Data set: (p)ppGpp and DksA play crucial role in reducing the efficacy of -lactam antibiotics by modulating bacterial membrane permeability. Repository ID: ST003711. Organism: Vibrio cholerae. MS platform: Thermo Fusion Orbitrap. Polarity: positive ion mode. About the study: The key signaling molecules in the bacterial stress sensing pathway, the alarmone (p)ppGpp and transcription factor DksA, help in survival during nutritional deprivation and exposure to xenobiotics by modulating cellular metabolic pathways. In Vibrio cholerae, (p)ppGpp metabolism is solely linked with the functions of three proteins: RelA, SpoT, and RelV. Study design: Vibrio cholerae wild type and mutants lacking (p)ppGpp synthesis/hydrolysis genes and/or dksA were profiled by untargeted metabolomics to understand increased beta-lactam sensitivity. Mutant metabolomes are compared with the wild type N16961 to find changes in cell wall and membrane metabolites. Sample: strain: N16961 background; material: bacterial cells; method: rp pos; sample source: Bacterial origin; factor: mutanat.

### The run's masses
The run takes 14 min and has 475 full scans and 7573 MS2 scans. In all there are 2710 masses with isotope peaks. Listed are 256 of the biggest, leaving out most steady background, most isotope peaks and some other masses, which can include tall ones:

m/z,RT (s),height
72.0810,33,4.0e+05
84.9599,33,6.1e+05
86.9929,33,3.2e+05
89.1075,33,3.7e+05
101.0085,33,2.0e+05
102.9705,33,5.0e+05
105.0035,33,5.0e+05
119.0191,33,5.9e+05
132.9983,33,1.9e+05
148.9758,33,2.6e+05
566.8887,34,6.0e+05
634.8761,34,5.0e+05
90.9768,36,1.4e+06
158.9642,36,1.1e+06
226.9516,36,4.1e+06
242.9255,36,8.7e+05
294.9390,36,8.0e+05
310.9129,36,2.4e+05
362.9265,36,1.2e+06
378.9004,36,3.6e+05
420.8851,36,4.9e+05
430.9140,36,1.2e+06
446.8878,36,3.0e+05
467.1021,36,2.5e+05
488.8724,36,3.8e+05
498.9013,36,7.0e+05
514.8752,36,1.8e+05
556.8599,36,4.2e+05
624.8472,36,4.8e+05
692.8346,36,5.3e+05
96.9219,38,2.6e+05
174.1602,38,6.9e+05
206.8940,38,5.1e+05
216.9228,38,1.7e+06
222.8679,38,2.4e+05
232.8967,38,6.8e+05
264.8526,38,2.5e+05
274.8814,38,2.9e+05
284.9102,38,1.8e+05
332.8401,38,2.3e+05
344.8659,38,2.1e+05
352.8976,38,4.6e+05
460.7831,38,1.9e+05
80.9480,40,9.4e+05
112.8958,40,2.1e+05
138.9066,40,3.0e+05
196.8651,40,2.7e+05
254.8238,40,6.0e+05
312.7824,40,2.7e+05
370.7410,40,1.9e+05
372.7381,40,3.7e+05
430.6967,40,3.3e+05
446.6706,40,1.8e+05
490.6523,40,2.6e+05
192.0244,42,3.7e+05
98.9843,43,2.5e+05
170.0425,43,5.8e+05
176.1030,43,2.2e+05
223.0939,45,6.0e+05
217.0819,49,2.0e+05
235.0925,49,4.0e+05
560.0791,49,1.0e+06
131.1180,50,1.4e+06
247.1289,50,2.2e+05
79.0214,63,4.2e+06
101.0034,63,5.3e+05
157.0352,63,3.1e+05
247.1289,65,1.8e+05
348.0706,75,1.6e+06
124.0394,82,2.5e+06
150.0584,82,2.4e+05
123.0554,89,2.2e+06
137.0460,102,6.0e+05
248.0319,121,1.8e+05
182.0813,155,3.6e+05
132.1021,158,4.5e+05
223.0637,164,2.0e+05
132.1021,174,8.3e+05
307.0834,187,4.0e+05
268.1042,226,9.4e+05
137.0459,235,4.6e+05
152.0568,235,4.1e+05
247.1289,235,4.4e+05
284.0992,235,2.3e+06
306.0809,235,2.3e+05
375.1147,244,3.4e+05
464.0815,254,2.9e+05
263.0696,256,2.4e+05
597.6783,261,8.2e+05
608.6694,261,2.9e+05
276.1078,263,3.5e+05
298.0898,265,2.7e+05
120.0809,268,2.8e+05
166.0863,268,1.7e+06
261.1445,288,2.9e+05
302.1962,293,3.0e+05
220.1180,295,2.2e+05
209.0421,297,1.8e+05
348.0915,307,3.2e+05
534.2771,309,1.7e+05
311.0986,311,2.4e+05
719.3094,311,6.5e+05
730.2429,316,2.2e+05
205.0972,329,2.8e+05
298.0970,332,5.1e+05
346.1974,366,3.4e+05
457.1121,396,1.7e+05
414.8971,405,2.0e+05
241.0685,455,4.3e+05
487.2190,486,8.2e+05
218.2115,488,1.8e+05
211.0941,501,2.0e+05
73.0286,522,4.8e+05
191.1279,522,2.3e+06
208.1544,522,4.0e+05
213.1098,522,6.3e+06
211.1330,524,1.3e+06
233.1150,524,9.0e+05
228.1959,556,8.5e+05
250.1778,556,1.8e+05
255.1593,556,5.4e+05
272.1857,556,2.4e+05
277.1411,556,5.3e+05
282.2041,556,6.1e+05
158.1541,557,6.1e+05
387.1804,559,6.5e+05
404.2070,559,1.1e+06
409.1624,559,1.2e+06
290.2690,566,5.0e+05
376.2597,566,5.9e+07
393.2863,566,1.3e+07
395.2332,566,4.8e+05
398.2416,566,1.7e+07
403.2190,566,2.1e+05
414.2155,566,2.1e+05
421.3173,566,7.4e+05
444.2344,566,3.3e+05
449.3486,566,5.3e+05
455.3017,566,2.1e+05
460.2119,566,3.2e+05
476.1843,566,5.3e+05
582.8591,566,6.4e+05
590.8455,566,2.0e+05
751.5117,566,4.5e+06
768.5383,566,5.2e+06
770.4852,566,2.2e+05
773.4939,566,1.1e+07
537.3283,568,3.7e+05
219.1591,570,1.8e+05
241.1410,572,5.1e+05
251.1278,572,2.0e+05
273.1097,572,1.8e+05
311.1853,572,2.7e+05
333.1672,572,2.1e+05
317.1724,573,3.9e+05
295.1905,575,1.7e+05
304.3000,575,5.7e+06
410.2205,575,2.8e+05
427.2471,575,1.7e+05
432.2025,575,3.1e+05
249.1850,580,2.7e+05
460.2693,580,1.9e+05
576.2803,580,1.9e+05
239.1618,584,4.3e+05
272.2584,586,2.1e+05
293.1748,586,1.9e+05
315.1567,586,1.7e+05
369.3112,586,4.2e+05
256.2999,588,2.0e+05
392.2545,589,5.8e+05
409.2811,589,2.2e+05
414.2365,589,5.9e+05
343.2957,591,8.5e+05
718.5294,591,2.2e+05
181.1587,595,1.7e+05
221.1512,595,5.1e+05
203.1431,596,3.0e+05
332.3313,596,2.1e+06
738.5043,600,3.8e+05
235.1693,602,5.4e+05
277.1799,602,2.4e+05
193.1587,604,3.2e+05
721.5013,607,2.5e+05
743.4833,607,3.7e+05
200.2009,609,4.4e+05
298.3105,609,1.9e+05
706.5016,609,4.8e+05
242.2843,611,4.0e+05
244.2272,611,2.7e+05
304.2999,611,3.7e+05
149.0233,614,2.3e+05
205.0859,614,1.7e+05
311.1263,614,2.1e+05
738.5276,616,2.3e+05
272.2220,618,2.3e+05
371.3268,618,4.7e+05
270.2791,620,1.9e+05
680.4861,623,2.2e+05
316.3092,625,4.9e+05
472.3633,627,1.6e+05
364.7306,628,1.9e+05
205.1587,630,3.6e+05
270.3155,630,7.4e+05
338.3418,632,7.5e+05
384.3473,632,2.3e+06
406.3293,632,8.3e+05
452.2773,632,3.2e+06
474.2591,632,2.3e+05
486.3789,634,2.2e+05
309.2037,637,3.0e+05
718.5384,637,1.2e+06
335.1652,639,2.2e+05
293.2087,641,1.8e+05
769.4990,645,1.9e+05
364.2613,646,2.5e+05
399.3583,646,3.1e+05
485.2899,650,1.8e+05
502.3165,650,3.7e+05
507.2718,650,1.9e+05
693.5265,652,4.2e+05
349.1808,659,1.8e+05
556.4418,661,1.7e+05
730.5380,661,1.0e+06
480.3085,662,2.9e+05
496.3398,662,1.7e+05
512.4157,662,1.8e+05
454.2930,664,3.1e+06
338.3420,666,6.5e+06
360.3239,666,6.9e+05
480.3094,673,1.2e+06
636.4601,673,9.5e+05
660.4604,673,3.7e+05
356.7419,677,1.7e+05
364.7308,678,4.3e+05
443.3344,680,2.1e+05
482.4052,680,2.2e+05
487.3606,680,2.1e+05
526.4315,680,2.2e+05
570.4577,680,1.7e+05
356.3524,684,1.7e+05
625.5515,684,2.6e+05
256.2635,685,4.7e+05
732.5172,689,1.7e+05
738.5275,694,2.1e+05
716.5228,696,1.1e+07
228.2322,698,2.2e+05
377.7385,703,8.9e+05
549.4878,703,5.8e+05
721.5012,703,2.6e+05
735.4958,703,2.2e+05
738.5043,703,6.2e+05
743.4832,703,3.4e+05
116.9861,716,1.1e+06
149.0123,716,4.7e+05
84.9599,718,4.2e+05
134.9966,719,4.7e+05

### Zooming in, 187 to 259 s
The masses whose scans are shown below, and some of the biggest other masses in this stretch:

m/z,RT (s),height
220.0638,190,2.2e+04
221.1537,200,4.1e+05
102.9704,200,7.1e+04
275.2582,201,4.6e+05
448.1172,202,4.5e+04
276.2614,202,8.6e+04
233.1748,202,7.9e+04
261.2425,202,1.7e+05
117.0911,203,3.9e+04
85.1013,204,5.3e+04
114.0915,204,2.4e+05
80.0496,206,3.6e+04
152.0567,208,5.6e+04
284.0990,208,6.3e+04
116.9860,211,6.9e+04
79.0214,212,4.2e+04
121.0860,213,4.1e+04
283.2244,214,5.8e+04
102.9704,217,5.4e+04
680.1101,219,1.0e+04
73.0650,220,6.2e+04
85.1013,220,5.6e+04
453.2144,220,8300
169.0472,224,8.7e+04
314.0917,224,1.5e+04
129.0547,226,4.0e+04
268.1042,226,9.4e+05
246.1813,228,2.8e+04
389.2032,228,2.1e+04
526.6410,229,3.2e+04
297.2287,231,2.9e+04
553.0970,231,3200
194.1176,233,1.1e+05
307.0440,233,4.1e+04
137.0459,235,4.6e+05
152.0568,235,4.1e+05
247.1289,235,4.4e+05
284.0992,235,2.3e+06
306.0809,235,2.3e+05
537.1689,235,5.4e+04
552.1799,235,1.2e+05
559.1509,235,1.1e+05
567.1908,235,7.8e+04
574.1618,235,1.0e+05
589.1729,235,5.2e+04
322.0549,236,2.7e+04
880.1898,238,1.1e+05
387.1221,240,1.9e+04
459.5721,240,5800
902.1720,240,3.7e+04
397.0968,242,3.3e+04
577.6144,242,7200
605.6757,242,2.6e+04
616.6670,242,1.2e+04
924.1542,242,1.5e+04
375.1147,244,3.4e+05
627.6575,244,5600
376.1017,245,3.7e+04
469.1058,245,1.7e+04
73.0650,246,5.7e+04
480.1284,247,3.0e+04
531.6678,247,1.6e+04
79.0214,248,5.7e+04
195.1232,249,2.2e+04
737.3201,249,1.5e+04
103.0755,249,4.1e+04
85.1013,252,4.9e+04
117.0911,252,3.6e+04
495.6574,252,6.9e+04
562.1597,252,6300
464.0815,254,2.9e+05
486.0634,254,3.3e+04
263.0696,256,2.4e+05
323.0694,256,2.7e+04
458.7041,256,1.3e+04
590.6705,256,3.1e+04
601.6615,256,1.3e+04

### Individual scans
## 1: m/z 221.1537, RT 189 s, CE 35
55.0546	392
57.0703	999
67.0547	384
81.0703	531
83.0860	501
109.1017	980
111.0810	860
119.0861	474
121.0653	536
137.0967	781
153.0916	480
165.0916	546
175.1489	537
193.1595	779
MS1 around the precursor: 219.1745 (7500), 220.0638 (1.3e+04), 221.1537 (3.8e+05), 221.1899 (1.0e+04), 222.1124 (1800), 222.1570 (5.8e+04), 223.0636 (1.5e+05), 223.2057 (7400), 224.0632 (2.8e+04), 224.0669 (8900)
Ion formula C14H21O2+; adduct and structure open. Confidence 1.00.
Peak formulas, by exact mass:
193.1595 = C13H21O+
175.1489 = C13H19+
165.0916 = C10H13O2+
153.0916 = C9H13O2+
137.0967 = C9H13O+
121.0653 = C8H9O+
119.0861 = C9H11+
111.0810 = C7H11O+
109.1017 = C8H13+
83.0860 = C6H11+
81.0703 = C6H9+
67.0547 = C5H7+
57.0703 = C4H9+
55.0546 = C4H7+

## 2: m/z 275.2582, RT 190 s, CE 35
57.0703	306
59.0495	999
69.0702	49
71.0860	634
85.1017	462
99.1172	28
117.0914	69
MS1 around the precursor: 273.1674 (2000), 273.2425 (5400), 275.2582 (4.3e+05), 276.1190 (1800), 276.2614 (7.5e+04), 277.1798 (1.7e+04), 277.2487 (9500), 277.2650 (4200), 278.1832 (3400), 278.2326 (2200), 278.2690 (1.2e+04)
Ion C16H35O3+, likely [M+H]+ of C16H34O3; structure open. Confidence 0.99.
Peak formulas, by exact mass:
117.0914 = C6H13O2+
85.1017 = C6H13+
71.0860 = C5H11+
69.0702 = C5H9+
59.0495 = C3H7O+
57.0703 = C4H9+
Chance of each structure for C16H34O3 [M+H]+:
1-(1-decoxypropan-2-yloxy)propan-2-ol, CCCCCCCCCCOCC(C)OCC(C)O, p=0.11
CC(C)CCCC(C)CCOCC(C)OCC(C)O (in silico), p=0.08
not listed, p=0.81

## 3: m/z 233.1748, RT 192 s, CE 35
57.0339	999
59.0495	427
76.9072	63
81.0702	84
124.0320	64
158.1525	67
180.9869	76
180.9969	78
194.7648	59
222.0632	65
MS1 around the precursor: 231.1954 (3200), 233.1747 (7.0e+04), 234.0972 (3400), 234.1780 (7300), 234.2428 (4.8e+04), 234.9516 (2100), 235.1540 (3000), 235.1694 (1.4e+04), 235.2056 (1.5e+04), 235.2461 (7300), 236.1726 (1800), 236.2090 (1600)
Ion formula C12H25O4+; adduct and structure open. Confidence 0.98.
Peak formulas, by exact mass:
81.0702 = C6H9+
59.0495 = C3H7O+
57.0339 = C3H5O+
Chance of each structure:
C=CCOCC(C)OCC(C)OCC(C)O as [M+H]+, p=0.05
Tetrapropylene glycol, CC(O)COC(C)COC(C)COC(C)CO as [M+H-H2O]+, p=0.05
not listed, p=0.90

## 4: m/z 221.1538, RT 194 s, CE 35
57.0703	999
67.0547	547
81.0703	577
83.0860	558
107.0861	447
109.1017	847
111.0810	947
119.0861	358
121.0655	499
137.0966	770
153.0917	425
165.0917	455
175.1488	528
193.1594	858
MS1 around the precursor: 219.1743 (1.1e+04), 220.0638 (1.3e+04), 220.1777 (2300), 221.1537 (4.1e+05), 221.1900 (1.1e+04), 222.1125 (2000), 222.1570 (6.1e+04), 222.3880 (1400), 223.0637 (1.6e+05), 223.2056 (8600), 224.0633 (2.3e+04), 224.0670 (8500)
Ion formula C14H21O2+; adduct and structure open. Confidence 1.00.
Peak formulas, by exact mass:
193.1594 = C13H21O+
175.1488 = C13H19+
165.0917 = C10H13O2+
153.0917 = C9H13O2+
137.0966 = C9H13O+
121.0655 = C8H9O+
119.0861 = C9H11+
111.0810 = C7H11O+
109.1017 = C8H13+
107.0861 = C8H11+
83.0860 = C6H11+
81.0703 = C6H9+
67.0547 = C5H7+
57.0703 = C4H9+

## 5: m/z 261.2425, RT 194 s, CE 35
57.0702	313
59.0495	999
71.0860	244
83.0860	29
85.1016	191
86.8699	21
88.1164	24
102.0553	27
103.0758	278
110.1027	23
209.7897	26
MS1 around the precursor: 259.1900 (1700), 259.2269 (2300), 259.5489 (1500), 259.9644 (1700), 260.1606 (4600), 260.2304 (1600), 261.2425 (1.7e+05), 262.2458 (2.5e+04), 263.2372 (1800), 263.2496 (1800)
Ion C15H33O3+, likely [M+H]+ of C15H32O3; structure open. Confidence 0.97.
Peak formulas, by exact mass:
103.0758 = C5H11O2+
85.1016 = C6H13+
71.0860 = C5H11+
59.0495 = C3H7O+
57.0702 = C4H9+
Chance of each structure for C15H32O3 [M+H]+:
1-[2-(2-methoxyethoxy)ethoxy]decane, CCCCCCCCCCOCCOCCOC, p=0.45
not listed, p=0.55

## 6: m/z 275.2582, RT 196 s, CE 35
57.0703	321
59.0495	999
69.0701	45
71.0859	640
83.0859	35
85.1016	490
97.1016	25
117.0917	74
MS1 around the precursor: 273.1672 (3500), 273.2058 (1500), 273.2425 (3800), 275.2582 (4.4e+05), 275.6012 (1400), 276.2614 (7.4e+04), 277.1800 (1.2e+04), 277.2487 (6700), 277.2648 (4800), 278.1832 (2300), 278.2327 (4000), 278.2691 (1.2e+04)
Ion C16H35O3+, likely [M+H]+ of C16H34O3; structure open. Confidence 0.99.
Peak formulas, by exact mass:
117.0917 = C6H13O2+
85.1016 = C6H13+
71.0859 = C5H11+
69.0701 = C5H9+
59.0495 = C3H7O+
57.0703 = C4H9+
Chance of each structure for C16H34O3 [M+H]+:
1-(1-decoxypropan-2-yloxy)propan-2-ol, CCCCCCCCCCOCC(C)OCC(C)O, p=0.11
CC(C)CCCC(C)CCOCC(C)OCC(C)O (in silico), p=0.08
not listed, p=0.81

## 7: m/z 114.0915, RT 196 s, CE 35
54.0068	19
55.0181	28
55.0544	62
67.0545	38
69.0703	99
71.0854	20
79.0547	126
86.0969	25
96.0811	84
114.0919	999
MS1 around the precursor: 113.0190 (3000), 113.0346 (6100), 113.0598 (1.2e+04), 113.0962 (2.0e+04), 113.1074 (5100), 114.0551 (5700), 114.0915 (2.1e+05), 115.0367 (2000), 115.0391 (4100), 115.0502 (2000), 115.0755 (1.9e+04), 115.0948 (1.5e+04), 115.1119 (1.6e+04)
Ion formula C6H12NO+; adduct and structure open. Confidence 1.00.
Peak formulas, by exact mass:
114.0919 = C6H12NO+ precursor
96.0811 = C6H10N+
86.0969 = C5H12N+
79.0547 = C6H7+
71.0854 = C5H11+
69.0703 = C5H9+
67.0545 = C5H7+
55.0544 = C4H7+
55.0181 = C3H3O+

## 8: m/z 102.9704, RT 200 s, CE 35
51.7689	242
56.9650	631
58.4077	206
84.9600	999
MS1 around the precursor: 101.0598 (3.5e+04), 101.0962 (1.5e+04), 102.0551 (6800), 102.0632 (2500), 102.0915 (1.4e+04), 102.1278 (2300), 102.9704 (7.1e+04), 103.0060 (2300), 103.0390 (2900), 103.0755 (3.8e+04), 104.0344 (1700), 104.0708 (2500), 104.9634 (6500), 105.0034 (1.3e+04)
Reads as inorganic or metal-containing ion. Confidence 0.80.

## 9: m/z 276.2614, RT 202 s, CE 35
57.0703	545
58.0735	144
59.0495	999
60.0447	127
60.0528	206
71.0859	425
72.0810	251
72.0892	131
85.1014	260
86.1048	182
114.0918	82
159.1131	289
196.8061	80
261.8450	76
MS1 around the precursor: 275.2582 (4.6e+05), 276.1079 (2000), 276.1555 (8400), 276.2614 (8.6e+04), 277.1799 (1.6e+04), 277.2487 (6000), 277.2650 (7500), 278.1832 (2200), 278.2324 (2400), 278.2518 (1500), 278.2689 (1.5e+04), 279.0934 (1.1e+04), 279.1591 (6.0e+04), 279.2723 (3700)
Ion C16H35O3+, likely [M+H]+ of C16H34O3; structure open. What was isolated is the M+1 isotope of that ion. Confidence 0.92.

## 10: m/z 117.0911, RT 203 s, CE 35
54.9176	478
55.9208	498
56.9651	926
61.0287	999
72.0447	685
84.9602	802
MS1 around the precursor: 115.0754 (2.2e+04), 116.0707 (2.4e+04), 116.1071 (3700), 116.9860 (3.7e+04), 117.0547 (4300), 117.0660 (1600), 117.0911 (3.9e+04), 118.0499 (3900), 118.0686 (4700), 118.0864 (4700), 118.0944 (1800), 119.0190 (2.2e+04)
Ion C6H13O2+, likely [M+H]+ of C6H12O2; structure open. Much of the strong signal is not assigned to this ion. The spectrum may be mixed.

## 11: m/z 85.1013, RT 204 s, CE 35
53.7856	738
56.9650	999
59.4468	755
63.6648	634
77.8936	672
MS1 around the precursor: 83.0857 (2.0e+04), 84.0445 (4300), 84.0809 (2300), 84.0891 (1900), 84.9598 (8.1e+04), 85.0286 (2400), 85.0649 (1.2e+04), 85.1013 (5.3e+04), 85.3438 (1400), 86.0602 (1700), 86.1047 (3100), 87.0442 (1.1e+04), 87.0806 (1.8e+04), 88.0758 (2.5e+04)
Best ion formula, uncertain: C6H13+. A better scan would help confirm this. Much of the strong signal is not assigned to this ion. The spectrum may be mixed.

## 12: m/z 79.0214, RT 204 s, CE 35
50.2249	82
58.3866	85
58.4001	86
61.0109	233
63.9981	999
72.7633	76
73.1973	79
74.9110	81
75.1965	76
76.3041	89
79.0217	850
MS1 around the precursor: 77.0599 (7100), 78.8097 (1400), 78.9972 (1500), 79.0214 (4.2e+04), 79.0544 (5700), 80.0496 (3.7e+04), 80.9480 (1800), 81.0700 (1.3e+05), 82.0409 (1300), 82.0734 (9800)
Ion C2H7OS+, likely [M+H]+ of C2H6OS; structure open. Confidence 0.77.
Peak formulas, by exact mass:
79.0217 = C2H7OS+ precursor
61.0109 = C2H5S+
Chance of each structure for C2H6OS [M+H]+:
Dimethyl sulfoxide, C[S+](C)[O-], p=0.44
2-Mercaptoethanol, OCCS, p=0.13
1-sulfanylethanol, CC(O)S, p=0.06
not listed, p=0.37

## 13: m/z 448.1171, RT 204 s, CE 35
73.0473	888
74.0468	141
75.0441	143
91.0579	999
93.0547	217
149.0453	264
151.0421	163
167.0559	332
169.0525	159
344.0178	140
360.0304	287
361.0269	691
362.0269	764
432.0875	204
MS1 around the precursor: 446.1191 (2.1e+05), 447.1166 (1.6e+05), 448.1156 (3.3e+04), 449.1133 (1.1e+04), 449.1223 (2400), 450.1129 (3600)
Reads as metal adduct ion. Confidence 0.89.

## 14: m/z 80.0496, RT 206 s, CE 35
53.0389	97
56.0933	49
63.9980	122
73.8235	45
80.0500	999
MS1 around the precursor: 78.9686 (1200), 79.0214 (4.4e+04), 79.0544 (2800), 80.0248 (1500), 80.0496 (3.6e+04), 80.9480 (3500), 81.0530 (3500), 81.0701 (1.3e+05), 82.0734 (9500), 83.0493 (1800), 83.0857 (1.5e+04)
Best ion formula, uncertain: C5H6N+.

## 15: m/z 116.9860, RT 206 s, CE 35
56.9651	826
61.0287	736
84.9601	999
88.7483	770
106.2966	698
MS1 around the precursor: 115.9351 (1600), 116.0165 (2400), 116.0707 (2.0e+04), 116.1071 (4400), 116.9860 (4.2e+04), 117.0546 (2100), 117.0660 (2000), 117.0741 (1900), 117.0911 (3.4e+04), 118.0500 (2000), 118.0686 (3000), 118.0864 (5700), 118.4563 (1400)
Reads as inorganic or metal-containing ion. A better scan would help confirm this. Confidence 0.78.

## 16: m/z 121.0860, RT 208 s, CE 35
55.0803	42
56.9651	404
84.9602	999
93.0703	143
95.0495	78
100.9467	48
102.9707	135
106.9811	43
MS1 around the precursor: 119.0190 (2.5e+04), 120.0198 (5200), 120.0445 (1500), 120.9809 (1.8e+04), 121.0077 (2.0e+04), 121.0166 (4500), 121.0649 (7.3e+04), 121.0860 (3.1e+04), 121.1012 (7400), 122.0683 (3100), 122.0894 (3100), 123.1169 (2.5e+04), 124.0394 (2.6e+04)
Ion formula C5H13O3+; adduct and structure open. Another ion of the same compound would help confirm this. Much of the strong signal is not assigned to this ion. The spectrum may be mixed.

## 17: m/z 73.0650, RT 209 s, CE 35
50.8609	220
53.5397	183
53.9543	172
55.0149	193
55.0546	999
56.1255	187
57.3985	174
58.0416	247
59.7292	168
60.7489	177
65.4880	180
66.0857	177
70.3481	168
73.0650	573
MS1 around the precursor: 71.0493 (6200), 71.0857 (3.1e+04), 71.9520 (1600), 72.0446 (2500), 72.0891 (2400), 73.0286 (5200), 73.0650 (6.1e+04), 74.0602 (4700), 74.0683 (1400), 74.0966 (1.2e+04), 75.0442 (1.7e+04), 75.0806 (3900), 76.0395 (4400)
Ion C4H9O+, likely [M+H]+ of C4H8O; structure open. Much of the strong signal is not assigned to this ion.

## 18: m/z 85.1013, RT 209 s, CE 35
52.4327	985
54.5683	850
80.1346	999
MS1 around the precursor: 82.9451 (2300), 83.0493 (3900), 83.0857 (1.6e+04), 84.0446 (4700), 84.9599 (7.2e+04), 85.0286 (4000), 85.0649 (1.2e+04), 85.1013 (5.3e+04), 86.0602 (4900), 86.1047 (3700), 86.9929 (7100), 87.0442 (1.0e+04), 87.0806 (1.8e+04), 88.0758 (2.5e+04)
Best ion formula, uncertain: C6H13+. A better scan would help confirm this. Much of the strong signal is not assigned to this ion. The spectrum may be mixed.

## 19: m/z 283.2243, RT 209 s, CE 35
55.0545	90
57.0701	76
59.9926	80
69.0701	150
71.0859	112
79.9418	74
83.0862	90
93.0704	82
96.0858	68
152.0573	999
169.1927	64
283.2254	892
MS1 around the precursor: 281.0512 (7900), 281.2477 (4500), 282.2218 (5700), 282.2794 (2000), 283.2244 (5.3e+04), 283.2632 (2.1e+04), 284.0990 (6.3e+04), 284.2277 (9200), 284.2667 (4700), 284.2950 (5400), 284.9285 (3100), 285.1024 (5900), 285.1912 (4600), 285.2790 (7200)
Ion formula C15H32NaO3+; adduct and structure open. Another ion of the same compound would help confirm this.

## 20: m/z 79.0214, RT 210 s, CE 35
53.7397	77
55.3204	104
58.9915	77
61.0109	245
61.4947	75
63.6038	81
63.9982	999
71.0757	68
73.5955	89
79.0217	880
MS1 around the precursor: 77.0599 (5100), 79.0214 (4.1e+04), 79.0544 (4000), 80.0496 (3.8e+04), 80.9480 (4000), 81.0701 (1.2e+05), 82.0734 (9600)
[M+H]+ of C2H6OS; probably Dimethyl sulfoxide, C[S+](C)[O-] or a near isomer. Confidence 0.76.
Peak formulas, by exact mass:
79.0217 = C2H7OS+ precursor
61.0109 = C2H5S+
Chance of each structure for C2H6OS [M+H]+:
Dimethyl sulfoxide, C[S+](C)[O-], p=0.38
not listed, p=0.62

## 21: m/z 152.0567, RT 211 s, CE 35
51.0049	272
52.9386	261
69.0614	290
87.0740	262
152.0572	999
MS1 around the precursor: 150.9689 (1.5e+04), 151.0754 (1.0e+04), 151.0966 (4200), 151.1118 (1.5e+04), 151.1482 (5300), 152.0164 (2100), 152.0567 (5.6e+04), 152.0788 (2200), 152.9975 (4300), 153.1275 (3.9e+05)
Best ion formula, uncertain: C5H6N5O+. Much of the strong signal is not assigned to this ion.

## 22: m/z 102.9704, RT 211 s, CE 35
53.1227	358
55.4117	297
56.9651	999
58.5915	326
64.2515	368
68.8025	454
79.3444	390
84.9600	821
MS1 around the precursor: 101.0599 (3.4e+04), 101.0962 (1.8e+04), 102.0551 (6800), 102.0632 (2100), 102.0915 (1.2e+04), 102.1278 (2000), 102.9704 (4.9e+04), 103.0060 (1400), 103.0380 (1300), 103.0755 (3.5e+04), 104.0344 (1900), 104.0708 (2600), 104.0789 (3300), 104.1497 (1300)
Reads as inorganic or metal-containing ion. Confidence 0.80.

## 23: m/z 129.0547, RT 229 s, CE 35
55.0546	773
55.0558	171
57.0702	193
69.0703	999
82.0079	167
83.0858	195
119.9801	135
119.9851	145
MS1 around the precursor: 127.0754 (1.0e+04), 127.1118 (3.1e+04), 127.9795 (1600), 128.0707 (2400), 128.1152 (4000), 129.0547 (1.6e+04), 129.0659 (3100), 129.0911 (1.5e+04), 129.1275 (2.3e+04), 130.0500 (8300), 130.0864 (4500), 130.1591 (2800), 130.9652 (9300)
Ion C6H9O3+, likely [M+H]+ of C6H8O3; structure open. Confidence 0.82. The spectrum may be mixed.
Peak formulas, by exact mass:
57.0702 = C4H9+
55.0546 = C4H7+

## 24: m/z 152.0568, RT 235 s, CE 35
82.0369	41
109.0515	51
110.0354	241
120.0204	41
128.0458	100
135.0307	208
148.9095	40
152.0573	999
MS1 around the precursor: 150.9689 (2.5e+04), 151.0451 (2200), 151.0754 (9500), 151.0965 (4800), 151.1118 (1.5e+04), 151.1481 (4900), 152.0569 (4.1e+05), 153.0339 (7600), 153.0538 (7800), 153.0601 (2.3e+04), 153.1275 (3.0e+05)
Ion formula C5H6N5O+; adduct and structure open. Confidence 1.00.
Peak formulas, by exact mass:
152.0573 = C5H6N5O+ precursor
135.0307 = C5H3N4O+
110.0354 = C4H4N3O+
109.0515 = C4H5N4+

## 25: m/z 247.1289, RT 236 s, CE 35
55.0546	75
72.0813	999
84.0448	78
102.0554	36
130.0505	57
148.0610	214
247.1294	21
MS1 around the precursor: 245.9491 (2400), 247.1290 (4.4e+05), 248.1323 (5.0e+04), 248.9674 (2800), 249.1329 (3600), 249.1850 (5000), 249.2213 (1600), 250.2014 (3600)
Level 2: Val-Glu | C10H18N2O5 | [M+H]+ | CC(C)C(N)C(=O)NC(CCC(=O)O)C(=O)O.
Peak formulas, by exact mass:
247.1294 = C10H19N2O5+ precursor
148.0610 = C5H10NO4+ (*NC(CCC(=O)O)C(=O)O)
130.0505 = C5H8NO3+
102.0554 = C4H8NO2+
84.0448 = C4H6NO+
72.0813 = C4H10N+ valine immonium
55.0546 = C4H7+

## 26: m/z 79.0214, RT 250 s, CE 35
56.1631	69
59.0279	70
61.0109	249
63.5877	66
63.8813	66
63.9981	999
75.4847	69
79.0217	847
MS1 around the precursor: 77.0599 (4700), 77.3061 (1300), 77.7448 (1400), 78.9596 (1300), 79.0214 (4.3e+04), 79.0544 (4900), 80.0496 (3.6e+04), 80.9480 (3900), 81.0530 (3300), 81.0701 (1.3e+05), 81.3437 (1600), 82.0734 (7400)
Ion C2H7OS+, likely [M+H]+ of C2H6OS; structure open. Confidence 0.77.
Peak formulas, by exact mass:
79.0217 = C2H7OS+ precursor
61.0109 = C2H5S+
Chance of each structure for C2H6OS [M+H]+:
Dimethyl sulfoxide, C[S+](C)[O-], p=0.44
2-Mercaptoethanol, OCCS, p=0.13
1-sulfanylethanol, CC(O)S, p=0.06
not listed, p=0.37

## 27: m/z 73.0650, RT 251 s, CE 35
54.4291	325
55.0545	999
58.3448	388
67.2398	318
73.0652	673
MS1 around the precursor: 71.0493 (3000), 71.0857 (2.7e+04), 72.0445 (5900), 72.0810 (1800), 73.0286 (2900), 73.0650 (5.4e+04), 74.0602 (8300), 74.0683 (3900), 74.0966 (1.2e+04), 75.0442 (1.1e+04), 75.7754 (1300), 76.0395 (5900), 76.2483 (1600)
Ion formula C4H9O+; adduct and structure open. A better scan would help confirm this.

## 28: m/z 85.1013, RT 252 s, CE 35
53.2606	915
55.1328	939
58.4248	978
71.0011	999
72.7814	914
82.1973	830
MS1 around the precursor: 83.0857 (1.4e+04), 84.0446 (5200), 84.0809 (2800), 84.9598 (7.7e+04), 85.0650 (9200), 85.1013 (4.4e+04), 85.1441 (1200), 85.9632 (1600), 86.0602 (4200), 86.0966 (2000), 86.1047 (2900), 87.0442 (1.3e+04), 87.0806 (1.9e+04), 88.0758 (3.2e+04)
Best ion formula, uncertain: C6H13+. A better scan would help confirm this. Much of the strong signal is not assigned to this ion. The spectrum may be mixed.

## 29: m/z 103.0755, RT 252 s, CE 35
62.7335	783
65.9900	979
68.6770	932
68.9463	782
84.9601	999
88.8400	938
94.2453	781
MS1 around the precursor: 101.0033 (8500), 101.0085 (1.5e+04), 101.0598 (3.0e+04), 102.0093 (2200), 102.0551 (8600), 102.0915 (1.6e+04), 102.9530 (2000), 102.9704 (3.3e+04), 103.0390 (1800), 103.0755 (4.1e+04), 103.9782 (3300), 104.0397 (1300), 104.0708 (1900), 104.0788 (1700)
Ion C5H11O2+, likely [M+H]+ of C5H10O2; structure open. Much of the strong signal is not assigned to this ion.

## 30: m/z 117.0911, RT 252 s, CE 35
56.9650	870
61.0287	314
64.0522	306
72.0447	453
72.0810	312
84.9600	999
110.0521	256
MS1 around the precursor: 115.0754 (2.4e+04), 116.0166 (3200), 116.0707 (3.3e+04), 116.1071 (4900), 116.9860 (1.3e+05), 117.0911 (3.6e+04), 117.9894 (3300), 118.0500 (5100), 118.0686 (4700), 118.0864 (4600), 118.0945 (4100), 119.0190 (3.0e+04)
Ion C6H13O2+, likely [M+H]+ of C6H12O2; structure open. Much of the strong signal is not assigned to this ion. The spectrum may be mixed.

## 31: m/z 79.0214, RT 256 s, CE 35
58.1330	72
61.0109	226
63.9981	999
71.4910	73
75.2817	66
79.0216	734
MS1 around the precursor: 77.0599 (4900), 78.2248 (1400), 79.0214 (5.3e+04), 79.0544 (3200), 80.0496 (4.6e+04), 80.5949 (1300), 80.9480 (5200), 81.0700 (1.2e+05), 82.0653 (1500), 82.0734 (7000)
[M+H]+ of C2H6OS: Dimethyl sulfoxide, C[S+](C)[O-]. Confidence 0.90.
Peak formulas, by exact mass:
79.0216 = C2H7OS+ precursor
61.0109 = C2H5S+
Chance of each structure for C2H6OS [M+H]+:
Dimethyl sulfoxide, C[S+](C)[O-], p=0.90
not listed, p=0.10

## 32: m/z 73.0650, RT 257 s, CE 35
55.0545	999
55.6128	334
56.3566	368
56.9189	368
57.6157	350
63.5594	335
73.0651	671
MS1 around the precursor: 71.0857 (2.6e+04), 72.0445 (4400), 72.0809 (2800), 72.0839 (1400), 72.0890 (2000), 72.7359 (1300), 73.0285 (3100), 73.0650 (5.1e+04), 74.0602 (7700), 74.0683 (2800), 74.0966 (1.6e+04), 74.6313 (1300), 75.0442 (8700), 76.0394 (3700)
Ion formula C4H9O+; adduct and structure open.

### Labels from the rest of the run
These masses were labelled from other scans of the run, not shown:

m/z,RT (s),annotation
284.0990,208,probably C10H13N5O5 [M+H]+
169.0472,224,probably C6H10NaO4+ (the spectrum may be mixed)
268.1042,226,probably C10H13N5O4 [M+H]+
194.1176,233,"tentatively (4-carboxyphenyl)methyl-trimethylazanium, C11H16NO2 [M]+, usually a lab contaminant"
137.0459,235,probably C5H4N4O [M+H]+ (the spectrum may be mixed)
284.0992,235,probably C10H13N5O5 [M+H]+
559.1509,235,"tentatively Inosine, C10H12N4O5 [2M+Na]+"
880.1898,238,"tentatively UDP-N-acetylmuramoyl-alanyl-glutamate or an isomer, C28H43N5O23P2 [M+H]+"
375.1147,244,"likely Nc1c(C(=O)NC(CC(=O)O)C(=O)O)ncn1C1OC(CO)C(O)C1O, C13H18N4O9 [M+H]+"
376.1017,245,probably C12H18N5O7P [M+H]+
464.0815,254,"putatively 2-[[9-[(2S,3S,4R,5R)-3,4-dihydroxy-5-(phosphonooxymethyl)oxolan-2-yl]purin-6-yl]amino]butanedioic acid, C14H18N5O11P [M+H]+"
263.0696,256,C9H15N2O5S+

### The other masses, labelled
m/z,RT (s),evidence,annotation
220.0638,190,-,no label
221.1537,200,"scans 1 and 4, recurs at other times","C14H21O2+ (perhaps background, or a peak's tail)"
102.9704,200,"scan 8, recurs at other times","probably an inorganic or metal-containing ion (perhaps background, or a peak's tail)"
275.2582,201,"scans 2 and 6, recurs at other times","probably C16H34O3 [M+H]+ (perhaps background, or a peak's tail)"
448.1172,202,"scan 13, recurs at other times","probably a metal adduct ion (perhaps background, or a peak's tail)"
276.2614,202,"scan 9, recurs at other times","perhaps an isotope peak of C16H35O3+ (perhaps background, or a peak's tail)"
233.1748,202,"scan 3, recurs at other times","C12H25O4+ (perhaps background, or a peak's tail)"
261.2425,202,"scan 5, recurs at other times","probably C15H32O3 [M+H]+ (perhaps background, or a peak's tail)"
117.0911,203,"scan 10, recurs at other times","probably C6H12O2 [M+H]+ (the spectrum may be mixed) (perhaps background, or a peak's tail)"
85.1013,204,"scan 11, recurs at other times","tentatively C6H13+ (the spectrum may be mixed) (perhaps background, or a peak's tail)"
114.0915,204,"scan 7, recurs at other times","C6H12NO+ (perhaps background, or a peak's tail)"
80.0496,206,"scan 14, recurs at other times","tentatively C5H6N+ (perhaps background, or a peak's tail)"
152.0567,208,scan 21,tentatively C5H6N5O+ (the spectrum may be mixed)
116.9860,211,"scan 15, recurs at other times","probably an inorganic or metal-containing ion (perhaps background, or a peak's tail)"
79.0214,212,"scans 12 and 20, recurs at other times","likely Dimethyl sulfoxide or an isomer, C2H6OS [M+H]+, usually a lab contaminant (perhaps background, or a peak's tail)"
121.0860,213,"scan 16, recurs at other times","probably C5H13O3+ (the spectrum may be mixed) (perhaps background, or a peak's tail)"
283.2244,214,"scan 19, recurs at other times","probably C15H32NaO3+ (perhaps background, or a peak's tail)"
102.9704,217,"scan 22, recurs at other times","probably an inorganic or metal-containing ion (perhaps background, or a peak's tail)"
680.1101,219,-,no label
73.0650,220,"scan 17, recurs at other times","probably C4H8O [M+H]+ (the spectrum may be mixed) (perhaps background, or a peak's tail)"
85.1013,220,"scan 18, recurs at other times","tentatively C6H13+ (the spectrum may be mixed) (perhaps background, or a peak's tail)"
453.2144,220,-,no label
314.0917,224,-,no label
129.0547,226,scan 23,probably C6H8O3 [M+H]+ (the spectrum may be mixed)
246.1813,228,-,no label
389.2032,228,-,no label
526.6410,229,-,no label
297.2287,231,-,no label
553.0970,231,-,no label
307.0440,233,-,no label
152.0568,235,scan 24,C5H6N5O+
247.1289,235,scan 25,"putatively Val-Glu, C10H18N2O5 [M+H]+"
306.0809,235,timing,probably [M+Na]+ of the molecule that gives 284.0992 (C10H13N5O5)
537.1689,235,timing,probably [2M+H]+ of the molecule that gives 559.1509 (tentatively Inosine)
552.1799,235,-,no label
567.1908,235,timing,probably [2M+H]+ of the molecule that gives 284.0992 (C10H13N5O5)
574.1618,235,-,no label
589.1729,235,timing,probably [2M+Na]+ of the molecule that gives 284.0992 (C10H13N5O5)
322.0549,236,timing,probably [M+K]+ of the molecule that gives 284.0992 (C10H13N5O5)
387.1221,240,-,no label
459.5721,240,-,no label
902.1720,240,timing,probably [M+Na]+ of the molecule that gives 880.1898 (tentatively UDP-N-acetylmuramoyl-alanyl-glutamate or an isomer)
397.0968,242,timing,probably [M+Na]+ of the molecule that gives 375.1147 (C13H18N4O9)
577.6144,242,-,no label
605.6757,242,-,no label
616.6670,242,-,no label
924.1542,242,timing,probably [M+2Na-H]+ of the molecule that gives 880.1898 (tentatively UDP-N-acetylmuramoyl-alanyl-glutamate or an isomer)
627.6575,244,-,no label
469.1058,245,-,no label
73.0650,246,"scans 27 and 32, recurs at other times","probably C4H9O+ (perhaps background, or a peak's tail)"
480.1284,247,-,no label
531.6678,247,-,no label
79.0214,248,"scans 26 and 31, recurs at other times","Dimethyl sulfoxide, C2H6OS [M+H]+, usually a lab contaminant (perhaps background, or a peak's tail)"
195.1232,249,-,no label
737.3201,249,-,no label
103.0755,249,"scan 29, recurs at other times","probably C5H10O2 [M+H]+ (the spectrum may be mixed) (perhaps background, or a peak's tail)"
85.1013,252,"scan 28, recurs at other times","tentatively C6H13+ (the spectrum may be mixed) (perhaps background, or a peak's tail)"
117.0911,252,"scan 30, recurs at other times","probably C6H12O2 [M+H]+ (the spectrum may be mixed) (perhaps background, or a peak's tail)"
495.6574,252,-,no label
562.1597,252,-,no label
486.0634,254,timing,probably [M+Na]+ of the molecule that gives 464.0815 (C14H18N5O11P)
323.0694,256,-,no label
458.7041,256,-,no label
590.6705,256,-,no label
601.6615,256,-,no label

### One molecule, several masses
- At 235 s, 2 masses probably come from one molecule, tentatively Inosine (C10H12N4O5): 559.1509 [2M+Na]+ and 537.1689 [2M+H]+.
- At 235 s, 5 masses probably come from one molecule, C10H13N5O5: 284.0992 [M+H]+, 306.0809 [M+Na]+, 322.0549 [M+K]+, 567.1908 [2M+H]+ and 589.1729 [2M+Na]+.
- At 238 s, 3 masses probably come from one molecule, tentatively UDP-N-acetylmuramoyl-alanyl-glutamate or an isomer (C28H43N5O23P2): 880.1898 [M+H]+, 902.1720 [M+Na]+ and 924.1542 [M+2Na-H]+.
- At 244 s, 2 masses probably come from one molecule, likely Nc1c(C(=O)NC(CC(=O)O)C(=O)O)ncn1C1OC(CO)C(O)C1O (C13H18N4O9): 375.1147 [M+H]+ and 397.0968 [M+Na]+.
- At 254 s, 2 masses probably come from one molecule, putatively 2-[[9-[(2S,3S,4R,5R)-3,4-dihydroxy-5-(phosphonooxymethyl)oxolan-2-yl]purin-6-yl]amino]butanedioic acid (C14H18N5O11P): 464.0815 [M+H]+ and 486.0634 [M+Na]+.